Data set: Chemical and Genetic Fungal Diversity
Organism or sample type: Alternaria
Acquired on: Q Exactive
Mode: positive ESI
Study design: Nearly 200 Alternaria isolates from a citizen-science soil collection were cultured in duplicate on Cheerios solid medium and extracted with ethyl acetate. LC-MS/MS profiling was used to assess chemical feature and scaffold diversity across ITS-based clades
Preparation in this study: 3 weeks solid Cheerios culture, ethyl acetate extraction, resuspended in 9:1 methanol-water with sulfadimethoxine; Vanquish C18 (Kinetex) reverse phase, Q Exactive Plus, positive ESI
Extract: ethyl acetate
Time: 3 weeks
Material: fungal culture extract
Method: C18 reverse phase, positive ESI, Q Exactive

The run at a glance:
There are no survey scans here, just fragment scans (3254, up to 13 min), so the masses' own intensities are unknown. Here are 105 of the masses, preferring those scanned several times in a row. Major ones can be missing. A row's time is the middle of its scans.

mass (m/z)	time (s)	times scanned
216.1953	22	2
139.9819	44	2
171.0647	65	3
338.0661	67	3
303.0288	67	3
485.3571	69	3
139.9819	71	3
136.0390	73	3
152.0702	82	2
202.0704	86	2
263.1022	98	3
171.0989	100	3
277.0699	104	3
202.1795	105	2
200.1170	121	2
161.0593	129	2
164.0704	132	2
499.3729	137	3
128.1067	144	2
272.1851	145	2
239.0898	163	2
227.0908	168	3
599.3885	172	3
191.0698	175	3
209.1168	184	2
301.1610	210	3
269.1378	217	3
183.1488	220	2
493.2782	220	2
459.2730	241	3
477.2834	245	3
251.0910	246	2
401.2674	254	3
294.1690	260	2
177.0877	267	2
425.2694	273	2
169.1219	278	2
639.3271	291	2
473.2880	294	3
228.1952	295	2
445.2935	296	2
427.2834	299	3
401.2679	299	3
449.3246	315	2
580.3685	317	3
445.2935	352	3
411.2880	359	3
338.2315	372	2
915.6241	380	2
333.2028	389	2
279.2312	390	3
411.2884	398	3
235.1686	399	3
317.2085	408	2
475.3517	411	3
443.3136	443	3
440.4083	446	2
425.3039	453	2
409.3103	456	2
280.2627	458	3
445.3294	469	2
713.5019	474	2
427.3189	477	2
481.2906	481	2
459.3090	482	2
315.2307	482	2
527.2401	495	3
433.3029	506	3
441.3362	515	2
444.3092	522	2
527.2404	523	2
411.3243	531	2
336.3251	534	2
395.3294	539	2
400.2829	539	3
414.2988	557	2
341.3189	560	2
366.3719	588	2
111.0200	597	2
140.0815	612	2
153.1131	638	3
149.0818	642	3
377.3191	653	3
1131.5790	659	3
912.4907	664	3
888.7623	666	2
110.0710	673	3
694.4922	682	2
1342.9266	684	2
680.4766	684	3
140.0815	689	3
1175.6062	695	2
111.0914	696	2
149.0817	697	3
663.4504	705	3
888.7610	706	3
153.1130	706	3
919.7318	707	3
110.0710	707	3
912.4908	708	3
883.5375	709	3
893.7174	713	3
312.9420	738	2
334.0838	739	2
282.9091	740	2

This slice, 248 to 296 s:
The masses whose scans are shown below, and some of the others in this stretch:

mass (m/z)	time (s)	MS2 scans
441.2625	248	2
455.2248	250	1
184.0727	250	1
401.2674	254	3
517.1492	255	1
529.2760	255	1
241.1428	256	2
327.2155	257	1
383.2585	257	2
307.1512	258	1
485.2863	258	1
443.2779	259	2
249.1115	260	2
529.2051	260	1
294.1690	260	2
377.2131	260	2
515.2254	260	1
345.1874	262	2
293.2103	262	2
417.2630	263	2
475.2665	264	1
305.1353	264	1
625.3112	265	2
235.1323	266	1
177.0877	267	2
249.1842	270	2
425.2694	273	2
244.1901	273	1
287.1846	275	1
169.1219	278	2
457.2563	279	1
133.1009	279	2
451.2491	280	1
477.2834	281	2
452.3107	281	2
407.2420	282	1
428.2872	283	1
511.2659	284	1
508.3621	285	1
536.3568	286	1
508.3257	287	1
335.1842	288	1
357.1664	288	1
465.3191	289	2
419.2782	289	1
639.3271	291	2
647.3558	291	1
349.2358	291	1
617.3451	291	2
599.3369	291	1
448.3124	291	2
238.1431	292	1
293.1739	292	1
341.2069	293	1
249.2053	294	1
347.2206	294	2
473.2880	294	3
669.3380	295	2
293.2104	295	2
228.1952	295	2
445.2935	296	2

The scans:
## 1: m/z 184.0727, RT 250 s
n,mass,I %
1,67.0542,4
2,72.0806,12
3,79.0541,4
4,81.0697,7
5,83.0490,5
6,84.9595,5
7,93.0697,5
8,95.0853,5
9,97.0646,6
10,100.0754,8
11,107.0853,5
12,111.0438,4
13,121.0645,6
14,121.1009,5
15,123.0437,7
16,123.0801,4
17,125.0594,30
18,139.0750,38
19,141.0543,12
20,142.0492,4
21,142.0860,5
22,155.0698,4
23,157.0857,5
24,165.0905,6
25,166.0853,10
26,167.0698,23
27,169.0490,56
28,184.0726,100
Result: Small ions: 155.0698 C8H11O3+, 142.0492 C6H8NO3+, 141.0543 C7H9O3+, 125.0594 C7H9O2+, 123.0801 C8H11O+, 123.0437 C7H7O2+, 121.0645 C8H9O+, 111.0438 C6H7O2+, 107.0853 C8H11+, 100.0754 C5H10NO+, 93.0697 C7H9+, 83.0490 C5H7O+, 81.0697 C6H9+, 79.0541 C6H7+, 72.0806 C4H10N+, 67.0542 C5H7+. Candidate ion formulas, none certain: C5H15NO4P+ 0.24.

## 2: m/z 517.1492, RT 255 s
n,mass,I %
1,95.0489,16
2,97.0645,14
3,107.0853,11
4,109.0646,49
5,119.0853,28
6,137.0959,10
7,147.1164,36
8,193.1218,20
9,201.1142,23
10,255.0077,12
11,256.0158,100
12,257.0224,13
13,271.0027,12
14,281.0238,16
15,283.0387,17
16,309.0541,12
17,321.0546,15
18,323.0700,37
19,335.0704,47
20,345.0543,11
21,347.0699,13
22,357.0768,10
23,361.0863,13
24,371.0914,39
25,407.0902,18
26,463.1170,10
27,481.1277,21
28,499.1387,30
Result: Reads as metal adduct ion.

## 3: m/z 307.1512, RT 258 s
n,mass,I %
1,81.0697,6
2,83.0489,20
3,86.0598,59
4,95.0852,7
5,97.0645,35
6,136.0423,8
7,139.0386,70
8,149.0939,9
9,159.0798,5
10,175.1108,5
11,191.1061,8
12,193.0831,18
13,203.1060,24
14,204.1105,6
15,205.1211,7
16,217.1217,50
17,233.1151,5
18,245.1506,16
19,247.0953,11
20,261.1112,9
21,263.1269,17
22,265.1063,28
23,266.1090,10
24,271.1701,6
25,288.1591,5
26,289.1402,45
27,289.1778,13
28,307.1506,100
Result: Best ion formula, uncertain: C15H24NaO5+.
Annotated peaks: 81.0697: C6H9+; 83.0489: C5H7O+; 95.0852: C7H11+; 97.0645: C6H9O+; 139.0386: C7H7O3+; 149.0939: C8H14NaO+; 159.0798: C11H11O+; 175.1108: C12H15O+; 191.1061: C12H15O2+; 193.0831: C9H14NaO3+; 203.1060: C13H15O2+; 205.1211: C13H17O2+; 217.1217: C14H17O2+; 233.1151: C12H18NaO3+ loss of C3H6O2; 245.1506: C14H22NaO2+ loss of CH2O3; 289.1402: C15H22NaO4+ loss of H2O; 307.1506: C15H24NaO5+ (precursor)

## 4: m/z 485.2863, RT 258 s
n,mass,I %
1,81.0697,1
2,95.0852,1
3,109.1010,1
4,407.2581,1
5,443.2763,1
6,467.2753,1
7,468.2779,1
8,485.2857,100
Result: Best ion formula, uncertain: C27H42NaO6+.
Annotated peaks: 81.0697: C6H9+; 95.0852: C7H11+; 109.1010: C8H13+; 407.2581: C27H35O3+; 443.2763: C25H40NaO5+ loss of C2H2O; 467.2753: C27H40NaO5+ loss of H2O; 485.2857: C27H42NaO6+ (precursor)

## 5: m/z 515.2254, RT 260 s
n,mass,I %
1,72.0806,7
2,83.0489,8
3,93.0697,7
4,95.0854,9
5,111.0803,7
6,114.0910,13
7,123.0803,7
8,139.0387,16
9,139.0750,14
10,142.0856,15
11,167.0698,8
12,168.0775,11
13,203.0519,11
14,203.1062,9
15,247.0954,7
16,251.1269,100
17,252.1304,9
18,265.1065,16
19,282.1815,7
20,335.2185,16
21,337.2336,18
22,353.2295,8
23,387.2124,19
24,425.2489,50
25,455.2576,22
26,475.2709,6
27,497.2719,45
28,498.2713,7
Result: Composition C28H35O9+; not identified further. A better scan would help confirm this.

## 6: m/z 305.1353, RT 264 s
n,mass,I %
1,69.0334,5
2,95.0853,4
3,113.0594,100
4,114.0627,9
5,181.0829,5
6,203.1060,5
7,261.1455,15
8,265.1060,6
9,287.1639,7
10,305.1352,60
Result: C15H22NaO5+; most likely C15H22O5 as [M+Na]+. No structure assigned.
Annotated peaks: 69.0334: C4H5O+; 95.0853: C7H11+; 113.0594: C6H9O2+; 181.0829: C8H14NaO3+; 203.1060: C13H15O2+; 261.1455: C14H22NaO3+ loss of CO2; 305.1352: C15H22NaO5+ (precursor)

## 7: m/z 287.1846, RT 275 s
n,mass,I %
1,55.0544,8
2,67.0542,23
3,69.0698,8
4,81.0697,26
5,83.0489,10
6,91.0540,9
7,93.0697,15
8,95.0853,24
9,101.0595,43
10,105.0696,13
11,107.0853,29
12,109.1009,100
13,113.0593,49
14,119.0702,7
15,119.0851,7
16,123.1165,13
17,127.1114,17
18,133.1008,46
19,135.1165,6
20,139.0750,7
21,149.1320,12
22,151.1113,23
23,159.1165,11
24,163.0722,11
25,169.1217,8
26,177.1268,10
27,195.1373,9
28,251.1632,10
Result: Best ion formula, uncertain: C15H27O5+.
Annotated peaks: 55.0544: C4H7+; 67.0542: C5H7+; 69.0698: C5H9+; 81.0697: C6H9+; 83.0489: C5H7O+; 91.0540: C7H7+; 93.0697: C7H9+; 95.0853: C7H11+; 101.0595: C5H9O2+; 105.0696: C8H9+; 107.0853: C8H11+; 109.1009: C8H13+; 113.0593: C6H9O2+; 119.0702: C5H11O3+; 119.0851: C9H11+; 123.1165: C9H15+; 127.1114: C8H15O+; 133.1008: C10H13+; 135.1165: C10H15+; 139.0750: C8H11O2+; 149.1320: C11H17+; 151.1113: C10H15O+; 159.1165: C12H15+; 169.1217: C10H17O2+; 177.1268: C12H17O+; 195.1373: C12H19O2+ loss of C3H8O3; 251.1632: C15H23O3+ loss of 2 H2O

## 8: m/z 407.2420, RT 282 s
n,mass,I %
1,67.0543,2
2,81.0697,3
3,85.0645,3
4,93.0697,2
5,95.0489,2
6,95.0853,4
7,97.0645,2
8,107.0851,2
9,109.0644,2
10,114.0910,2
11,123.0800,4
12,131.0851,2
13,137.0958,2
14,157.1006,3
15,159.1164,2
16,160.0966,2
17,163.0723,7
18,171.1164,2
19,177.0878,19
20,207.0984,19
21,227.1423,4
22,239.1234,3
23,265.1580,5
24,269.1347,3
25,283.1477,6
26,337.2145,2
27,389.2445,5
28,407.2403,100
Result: Composition C23H35O6+; not identified further. A better scan would help confirm this.

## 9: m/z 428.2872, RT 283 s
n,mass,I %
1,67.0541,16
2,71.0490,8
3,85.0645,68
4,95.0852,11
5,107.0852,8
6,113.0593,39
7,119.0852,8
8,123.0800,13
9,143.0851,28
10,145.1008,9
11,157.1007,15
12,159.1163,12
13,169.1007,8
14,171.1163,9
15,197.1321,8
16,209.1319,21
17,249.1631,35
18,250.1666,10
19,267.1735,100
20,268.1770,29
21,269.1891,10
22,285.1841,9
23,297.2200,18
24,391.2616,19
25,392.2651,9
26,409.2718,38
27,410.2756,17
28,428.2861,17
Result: Best ion formula, uncertain: C27H39O4+. What was isolated is the M+1 isotope of that ion.

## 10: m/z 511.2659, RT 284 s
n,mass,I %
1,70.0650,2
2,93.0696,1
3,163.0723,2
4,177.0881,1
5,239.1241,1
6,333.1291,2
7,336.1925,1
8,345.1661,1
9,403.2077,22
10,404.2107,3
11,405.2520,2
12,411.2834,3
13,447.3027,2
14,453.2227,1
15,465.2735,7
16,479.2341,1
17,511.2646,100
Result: Best ion formula, uncertain: C28H40NaO7+. A better scan would help confirm this.
Annotated peaks: 93.0696: C7H9+; 163.0723: C8H12NaO2+; 177.0881: C9H14NaO2+; 239.1241: C11H20NaO4+; 333.1291: C16H22NaO6+; 345.1661: C18H26NaO5+; 403.2077: C21H32NaO6+; 453.2227: C25H34NaO6+ loss of C3H6O; 511.2646: C28H40NaO7+ (precursor)

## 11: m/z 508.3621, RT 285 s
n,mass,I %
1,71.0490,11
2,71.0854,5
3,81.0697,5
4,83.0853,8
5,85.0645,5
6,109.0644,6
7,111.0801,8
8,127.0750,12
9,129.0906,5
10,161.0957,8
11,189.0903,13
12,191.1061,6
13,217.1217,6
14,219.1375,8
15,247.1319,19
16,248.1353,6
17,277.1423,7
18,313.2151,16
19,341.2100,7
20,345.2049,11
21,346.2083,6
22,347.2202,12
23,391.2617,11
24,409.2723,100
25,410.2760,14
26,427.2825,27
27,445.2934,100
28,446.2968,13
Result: C29H50NO6+; most likely C29H46O6 as [M+NH4]+. No structure assigned.
Annotated peaks: 71.0490: C4H7O+; 71.0854: C5H11+; 81.0697: C6H9+; 83.0853: C6H11+; 85.0645: C5H9O+; 109.0644: C7H9O+; 111.0801: C7H11O+; 127.0750: C7H11O2+; 129.0906: C7H13O2+; 161.0957: C11H13O+; 189.0903: C12H13O2+; 191.1061: C12H15O2+; 217.1217: C14H17O2+; 219.1375: C14H19O2+; 247.1319: C15H19O3+; 277.1423: C16H21O4+; 347.2202: C21H31O4+; 391.2617: C27H35O2+; 409.2723: C27H37O3+; 427.2825: C27H39O4+; 445.2934: C27H41O5+

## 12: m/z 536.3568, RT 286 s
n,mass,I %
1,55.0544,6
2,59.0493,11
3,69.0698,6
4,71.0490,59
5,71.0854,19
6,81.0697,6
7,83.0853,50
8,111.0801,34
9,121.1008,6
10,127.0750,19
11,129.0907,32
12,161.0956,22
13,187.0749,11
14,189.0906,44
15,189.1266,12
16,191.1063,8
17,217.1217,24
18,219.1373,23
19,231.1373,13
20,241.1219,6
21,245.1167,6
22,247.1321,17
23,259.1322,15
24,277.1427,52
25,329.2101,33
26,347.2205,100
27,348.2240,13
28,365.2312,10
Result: Best ion formula, uncertain: C30H50NO7+.
Annotated peaks: 55.0544: C4H7+; 59.0493: C3H7O+; 69.0698: C5H9+; 71.0490: C4H7O+; 71.0854: C5H11+; 81.0697: C6H9+; 83.0853: C6H11+; 111.0801: C7H11O+; 121.1008: C9H13+; 127.0750: C7H11O2+; 129.0907: C7H13O2+; 161.0956: C11H13O+; 187.0749: C12H11O2+; 189.0906: C12H13O2+; 189.1266: C13H17O+; 191.1063: C12H15O2+; 217.1217: C14H17O2+; 219.1373: C14H19O2+; 231.1373: C15H19O2+; 241.1219: C16H17O2+; 245.1167: C15H17O3+; 247.1321: C15H19O3+; 259.1322: C16H19O3+; 277.1427: C16H21O4+; 329.2101: C21H29O3+; 347.2205: C21H31O4+; 365.2312: C21H33O5+

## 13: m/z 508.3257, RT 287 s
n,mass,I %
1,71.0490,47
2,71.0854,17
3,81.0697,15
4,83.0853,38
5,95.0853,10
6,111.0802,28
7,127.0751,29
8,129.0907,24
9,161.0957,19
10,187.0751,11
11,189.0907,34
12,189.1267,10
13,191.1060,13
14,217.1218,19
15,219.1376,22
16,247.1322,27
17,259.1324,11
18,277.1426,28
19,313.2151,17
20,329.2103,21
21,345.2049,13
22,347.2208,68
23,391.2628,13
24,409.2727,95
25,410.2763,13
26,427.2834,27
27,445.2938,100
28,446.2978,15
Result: C28H46NO7+; most likely C28H42O7 as [M+NH4]+. No structure assigned.
Annotated peaks: 71.0490: C4H7O+; 71.0854: C5H11+; 81.0697: C6H9+; 83.0853: C6H11+; 95.0853: C7H11+; 111.0802: C7H11O+; 127.0751: C7H11O2+; 129.0907: C7H13O2+; 161.0957: C11H13O+; 187.0751: C12H11O2+; 189.0907: C12H13O2+; 189.1267: C13H17O+; 191.1060: C12H15O2+; 217.1218: C14H17O2+; 219.1376: C14H19O2+; 247.1322: C15H19O3+; 259.1324: C16H19O3+; 277.1426: C16H21O4+; 313.2151: C21H29O2+; 329.2103: C21H29O3+; 345.2049: C21H29O4+; 347.2208: C21H31O4+; 391.2628: C27H35O2+; 409.2727: C27H37O3+; 427.2834: C27H39O4+; 445.2938: C27H41O5+ loss of CH5NO2

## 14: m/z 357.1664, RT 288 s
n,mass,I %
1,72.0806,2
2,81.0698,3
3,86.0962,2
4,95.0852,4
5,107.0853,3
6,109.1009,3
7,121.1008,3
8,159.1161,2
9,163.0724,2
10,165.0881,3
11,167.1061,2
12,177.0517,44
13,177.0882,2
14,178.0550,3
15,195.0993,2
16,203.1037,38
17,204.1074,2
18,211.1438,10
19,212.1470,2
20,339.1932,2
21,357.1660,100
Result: C19H26NaO5+; most likely C19H26O5 as [M+Na]+. No structure assigned.
Annotated peaks: 81.0698: C6H9+; 95.0852: C7H11+; 107.0853: C8H11+; 109.1009: C8H13+; 121.1008: C9H13+; 159.1161: C12H15+; 163.0724: C8H12NaO2+; 165.0881: C8H14NaO2+; 167.1061: C10H15O2+; 177.0517: C8H10NaO3+; 177.0882: C9H14NaO2+; 195.0993: C9H16NaO3+; 203.1037: C11H16NaO2+; 357.1660: C19H26NaO5+ (precursor)

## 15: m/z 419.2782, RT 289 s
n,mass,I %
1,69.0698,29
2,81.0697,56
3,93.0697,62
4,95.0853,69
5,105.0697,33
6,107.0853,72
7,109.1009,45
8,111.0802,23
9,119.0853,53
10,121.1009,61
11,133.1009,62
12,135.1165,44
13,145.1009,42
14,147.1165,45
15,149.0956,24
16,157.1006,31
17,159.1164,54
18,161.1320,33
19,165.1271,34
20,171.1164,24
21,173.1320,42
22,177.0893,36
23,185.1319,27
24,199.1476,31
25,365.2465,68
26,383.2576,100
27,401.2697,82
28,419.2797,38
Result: C25H39O5+; most likely C25H38O5 as [M+H]+. No structure assigned.
Annotated peaks: 69.0698: C5H9+; 81.0697: C6H9+; 93.0697: C7H9+; 95.0853: C7H11+; 105.0697: C8H9+; 107.0853: C8H11+; 109.1009: C8H13+; 111.0802: C7H11O+; 119.0853: C9H11+; 121.1009: C9H13+; 133.1009: C10H13+; 135.1165: C10H15+; 145.1009: C11H13+; 147.1165: C11H15+; 149.0956: C10H13O+; 157.1006: C12H13+; 159.1164: C12H15+; 161.1320: C12H17+; 165.1271: C11H17O+; 171.1164: C13H15+; 173.1320: C13H17+; 185.1319: C14H17+; 199.1476: C15H19+; 365.2465: C25H33O2+ loss of 3 H2O; 383.2576: C25H35O3+ loss of 2 H2O; 419.2797: C25H39O5+ (precursor)

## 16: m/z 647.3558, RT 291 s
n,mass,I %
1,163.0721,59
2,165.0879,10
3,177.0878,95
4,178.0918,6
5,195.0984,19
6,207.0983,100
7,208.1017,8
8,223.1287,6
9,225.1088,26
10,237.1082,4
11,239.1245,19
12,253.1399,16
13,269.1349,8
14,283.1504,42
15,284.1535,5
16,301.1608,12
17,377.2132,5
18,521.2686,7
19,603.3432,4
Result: Best ion formula, uncertain: C24H47N12O9+.
Ranked candidates for C24H46N12O9 [M+H]+: COCN(COC)c1nc(NCOCNc2nc(N(COC)COC)nc(N(COC)COC)n2)nc(N(COC)COC)n1 (0.33); other (0.67)
Annotated peaks: 163.0721: C6H7N6+; 165.0879: C6H9N6+; 177.0878: C7H9N6+; 195.0984: C7H11N6O+; 207.0983: C8H11N6O+; 225.1088: C8H13N6O2+; 239.1245: C9H15N6O2+; 253.1399: C10H17N6O2+; 269.1349: C10H17N6O3+

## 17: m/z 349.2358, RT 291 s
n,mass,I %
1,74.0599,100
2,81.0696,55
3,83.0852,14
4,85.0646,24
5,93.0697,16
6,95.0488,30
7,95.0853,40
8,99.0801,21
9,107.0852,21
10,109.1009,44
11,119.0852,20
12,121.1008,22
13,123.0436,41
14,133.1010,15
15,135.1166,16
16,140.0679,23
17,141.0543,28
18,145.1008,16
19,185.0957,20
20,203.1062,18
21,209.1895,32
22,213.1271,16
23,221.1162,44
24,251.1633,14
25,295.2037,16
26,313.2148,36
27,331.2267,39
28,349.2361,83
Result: C21H33O4+; most likely C21H32O4 as [M+H]+. No structure assigned.
Annotated peaks: 81.0696: C6H9+; 83.0852: C6H11+; 85.0646: C5H9O+; 93.0697: C7H9+; 95.0488: C6H7O+; 95.0853: C7H11+; 99.0801: C6H11O+; 107.0852: C8H11+; 109.1009: C8H13+; 119.0852: C9H11+; 121.1008: C9H13+; 123.0436: C7H7O2+; 133.1010: C10H13+; 135.1166: C10H15+; 141.0543: C7H9O3+; 145.1008: C11H13+; 185.0957: C13H13O+; 203.1062: C13H15O2+; 209.1895: C14H25O+; 221.1162: C13H17O3+; 251.1633: C15H23O3+ loss of C6H10O; 295.2037: C21H27O+ loss of 3 H2O; 313.2148: C21H29O2+ loss of 2 H2O; 331.2267: C21H31O3+ loss of H2O; 349.2361: C21H33O4+ (precursor)

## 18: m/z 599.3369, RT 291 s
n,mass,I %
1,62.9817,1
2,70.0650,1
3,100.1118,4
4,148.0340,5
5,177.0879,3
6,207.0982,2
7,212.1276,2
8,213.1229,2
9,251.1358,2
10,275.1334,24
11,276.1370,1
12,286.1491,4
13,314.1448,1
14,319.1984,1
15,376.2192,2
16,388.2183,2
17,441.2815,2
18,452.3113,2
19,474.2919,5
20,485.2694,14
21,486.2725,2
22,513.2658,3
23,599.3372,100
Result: Small ions: 100.1118 C6H14N+, 70.0650 C4H8N+.

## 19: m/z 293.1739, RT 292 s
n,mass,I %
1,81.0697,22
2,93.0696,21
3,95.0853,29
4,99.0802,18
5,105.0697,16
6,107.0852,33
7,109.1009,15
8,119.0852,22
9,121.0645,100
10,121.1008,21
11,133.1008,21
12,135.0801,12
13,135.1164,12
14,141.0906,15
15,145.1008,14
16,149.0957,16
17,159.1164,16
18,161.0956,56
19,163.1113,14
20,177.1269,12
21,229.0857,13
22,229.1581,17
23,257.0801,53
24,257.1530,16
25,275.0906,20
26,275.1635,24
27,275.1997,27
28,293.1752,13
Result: Composition C17H25O4+; not identified further.
Annotated peaks: 81.0697: C6H9+; 93.0696: C7H9+; 95.0853: C7H11+; 99.0802: C6H11O+; 105.0697: C8H9+; 107.0852: C8H11+; 109.1009: C8H13+; 119.0852: C9H11+; 121.0645: C8H9O+; 121.1008: C9H13+; 133.1008: C10H13+; 135.0801: C9H11O+; 135.1164: C10H15+; 141.0906: C8H13O2+; 145.1008: C11H13+; 149.0957: C10H13O+; 159.1164: C12H15+; 161.0956: C11H13O+; 163.1113: C11H15O+; 177.1269: C12H17O+; 229.1581: C16H21O+ loss of CH2O2 + H2O; 257.1530: C17H21O2+ loss of 2 H2O; 275.1635: C17H23O3+ loss of H2O; 293.1752: C17H25O4+ (precursor)

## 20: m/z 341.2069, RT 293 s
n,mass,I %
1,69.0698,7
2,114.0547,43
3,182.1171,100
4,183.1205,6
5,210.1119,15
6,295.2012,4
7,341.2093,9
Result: Best ion formula, uncertain: C17H29N2O5+. A better scan would help confirm this.
Annotated peaks: 69.0698: C5H9+; 114.0547: C5H8NO2+; 182.1171: C10H16NO2+; 210.1119: C11H16NO3+; 295.2012: C16H27N2O3+ loss of CH2O2; 341.2093: C17H29N2O5+ (precursor)

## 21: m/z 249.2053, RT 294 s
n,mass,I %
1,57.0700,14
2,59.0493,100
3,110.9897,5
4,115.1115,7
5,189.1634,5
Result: C13H29O4+; most likely C13H28O4 as [M+H]+. No structure assigned. Likely class: Organooxygen compounds.
Ranked candidates for C13H28O4 [M+H]+: 2-[2-(2-butoxypropoxy)propoxy]propan-1-ol, CCCCOC(C)COC(C)COC(C)CO (0.06); 3-[3-(3-butoxypropoxy)propoxy]propan-1-ol, CCCCOCCCOCCCOCCCO (0.06); other (0.88)
Annotated peaks: 57.0700: C4H9+; 59.0493: C3H7O+; 115.1115: C7H15O+

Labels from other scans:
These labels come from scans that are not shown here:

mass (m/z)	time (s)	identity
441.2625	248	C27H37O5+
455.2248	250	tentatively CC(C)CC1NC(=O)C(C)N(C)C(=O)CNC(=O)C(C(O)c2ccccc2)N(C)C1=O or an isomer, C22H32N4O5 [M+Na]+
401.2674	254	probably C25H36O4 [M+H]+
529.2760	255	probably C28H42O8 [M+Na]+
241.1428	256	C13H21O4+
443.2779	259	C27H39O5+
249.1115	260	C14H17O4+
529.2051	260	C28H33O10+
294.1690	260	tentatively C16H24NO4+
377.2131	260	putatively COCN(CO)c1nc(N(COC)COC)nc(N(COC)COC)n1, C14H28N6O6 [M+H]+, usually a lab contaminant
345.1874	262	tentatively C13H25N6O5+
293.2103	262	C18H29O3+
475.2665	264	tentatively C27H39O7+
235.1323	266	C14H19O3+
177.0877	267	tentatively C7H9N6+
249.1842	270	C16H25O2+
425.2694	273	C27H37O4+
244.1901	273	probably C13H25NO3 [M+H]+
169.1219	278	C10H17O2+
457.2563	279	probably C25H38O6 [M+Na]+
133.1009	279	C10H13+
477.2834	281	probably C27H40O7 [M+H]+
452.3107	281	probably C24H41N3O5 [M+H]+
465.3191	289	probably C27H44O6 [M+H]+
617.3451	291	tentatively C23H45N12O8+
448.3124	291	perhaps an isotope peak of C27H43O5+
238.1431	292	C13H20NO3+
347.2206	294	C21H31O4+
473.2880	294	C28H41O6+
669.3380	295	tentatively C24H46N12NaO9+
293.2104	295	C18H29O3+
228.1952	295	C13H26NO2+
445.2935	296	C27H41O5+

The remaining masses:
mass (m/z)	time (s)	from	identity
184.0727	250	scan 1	unknown
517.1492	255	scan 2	probably a metal adduct ion
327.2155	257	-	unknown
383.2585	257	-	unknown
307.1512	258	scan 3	tentatively C15H24NaO5+
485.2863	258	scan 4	tentatively C27H42NaO6+
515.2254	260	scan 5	probably C28H35O9+
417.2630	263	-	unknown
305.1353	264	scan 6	probably C15H22O5 [M+Na]+
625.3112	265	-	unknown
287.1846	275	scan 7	tentatively C15H27O5+
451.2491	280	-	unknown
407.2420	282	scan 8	probably C23H35O6+
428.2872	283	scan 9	perhaps an isotope peak of C27H39O4+
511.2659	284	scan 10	tentatively C28H40NaO7+
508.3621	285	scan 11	probably C29H46O6 [M+NH4]+
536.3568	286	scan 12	tentatively C30H50NO7+
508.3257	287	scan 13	probably C28H42O7 [M+NH4]+
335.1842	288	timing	probably [M+H]+ of the molecule that gives 357.1664 (C19H26O5)
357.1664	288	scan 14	probably C19H26O5 [M+Na]+
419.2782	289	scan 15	probably C25H38O5 [M+H]+
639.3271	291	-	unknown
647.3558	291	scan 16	tentatively C24H47N12O9+
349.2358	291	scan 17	probably C21H32O4 [M+H]+
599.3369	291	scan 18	unknown
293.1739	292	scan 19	C17H25O4+
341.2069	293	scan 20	tentatively C17H29N2O5+
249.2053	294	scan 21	probably C13H28O4 [M+H]+

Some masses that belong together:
- At 288 s, 2 masses probably come from one molecule, C19H26O5: 357.1664 [M+Na]+ and 335.1842 [M+H]+.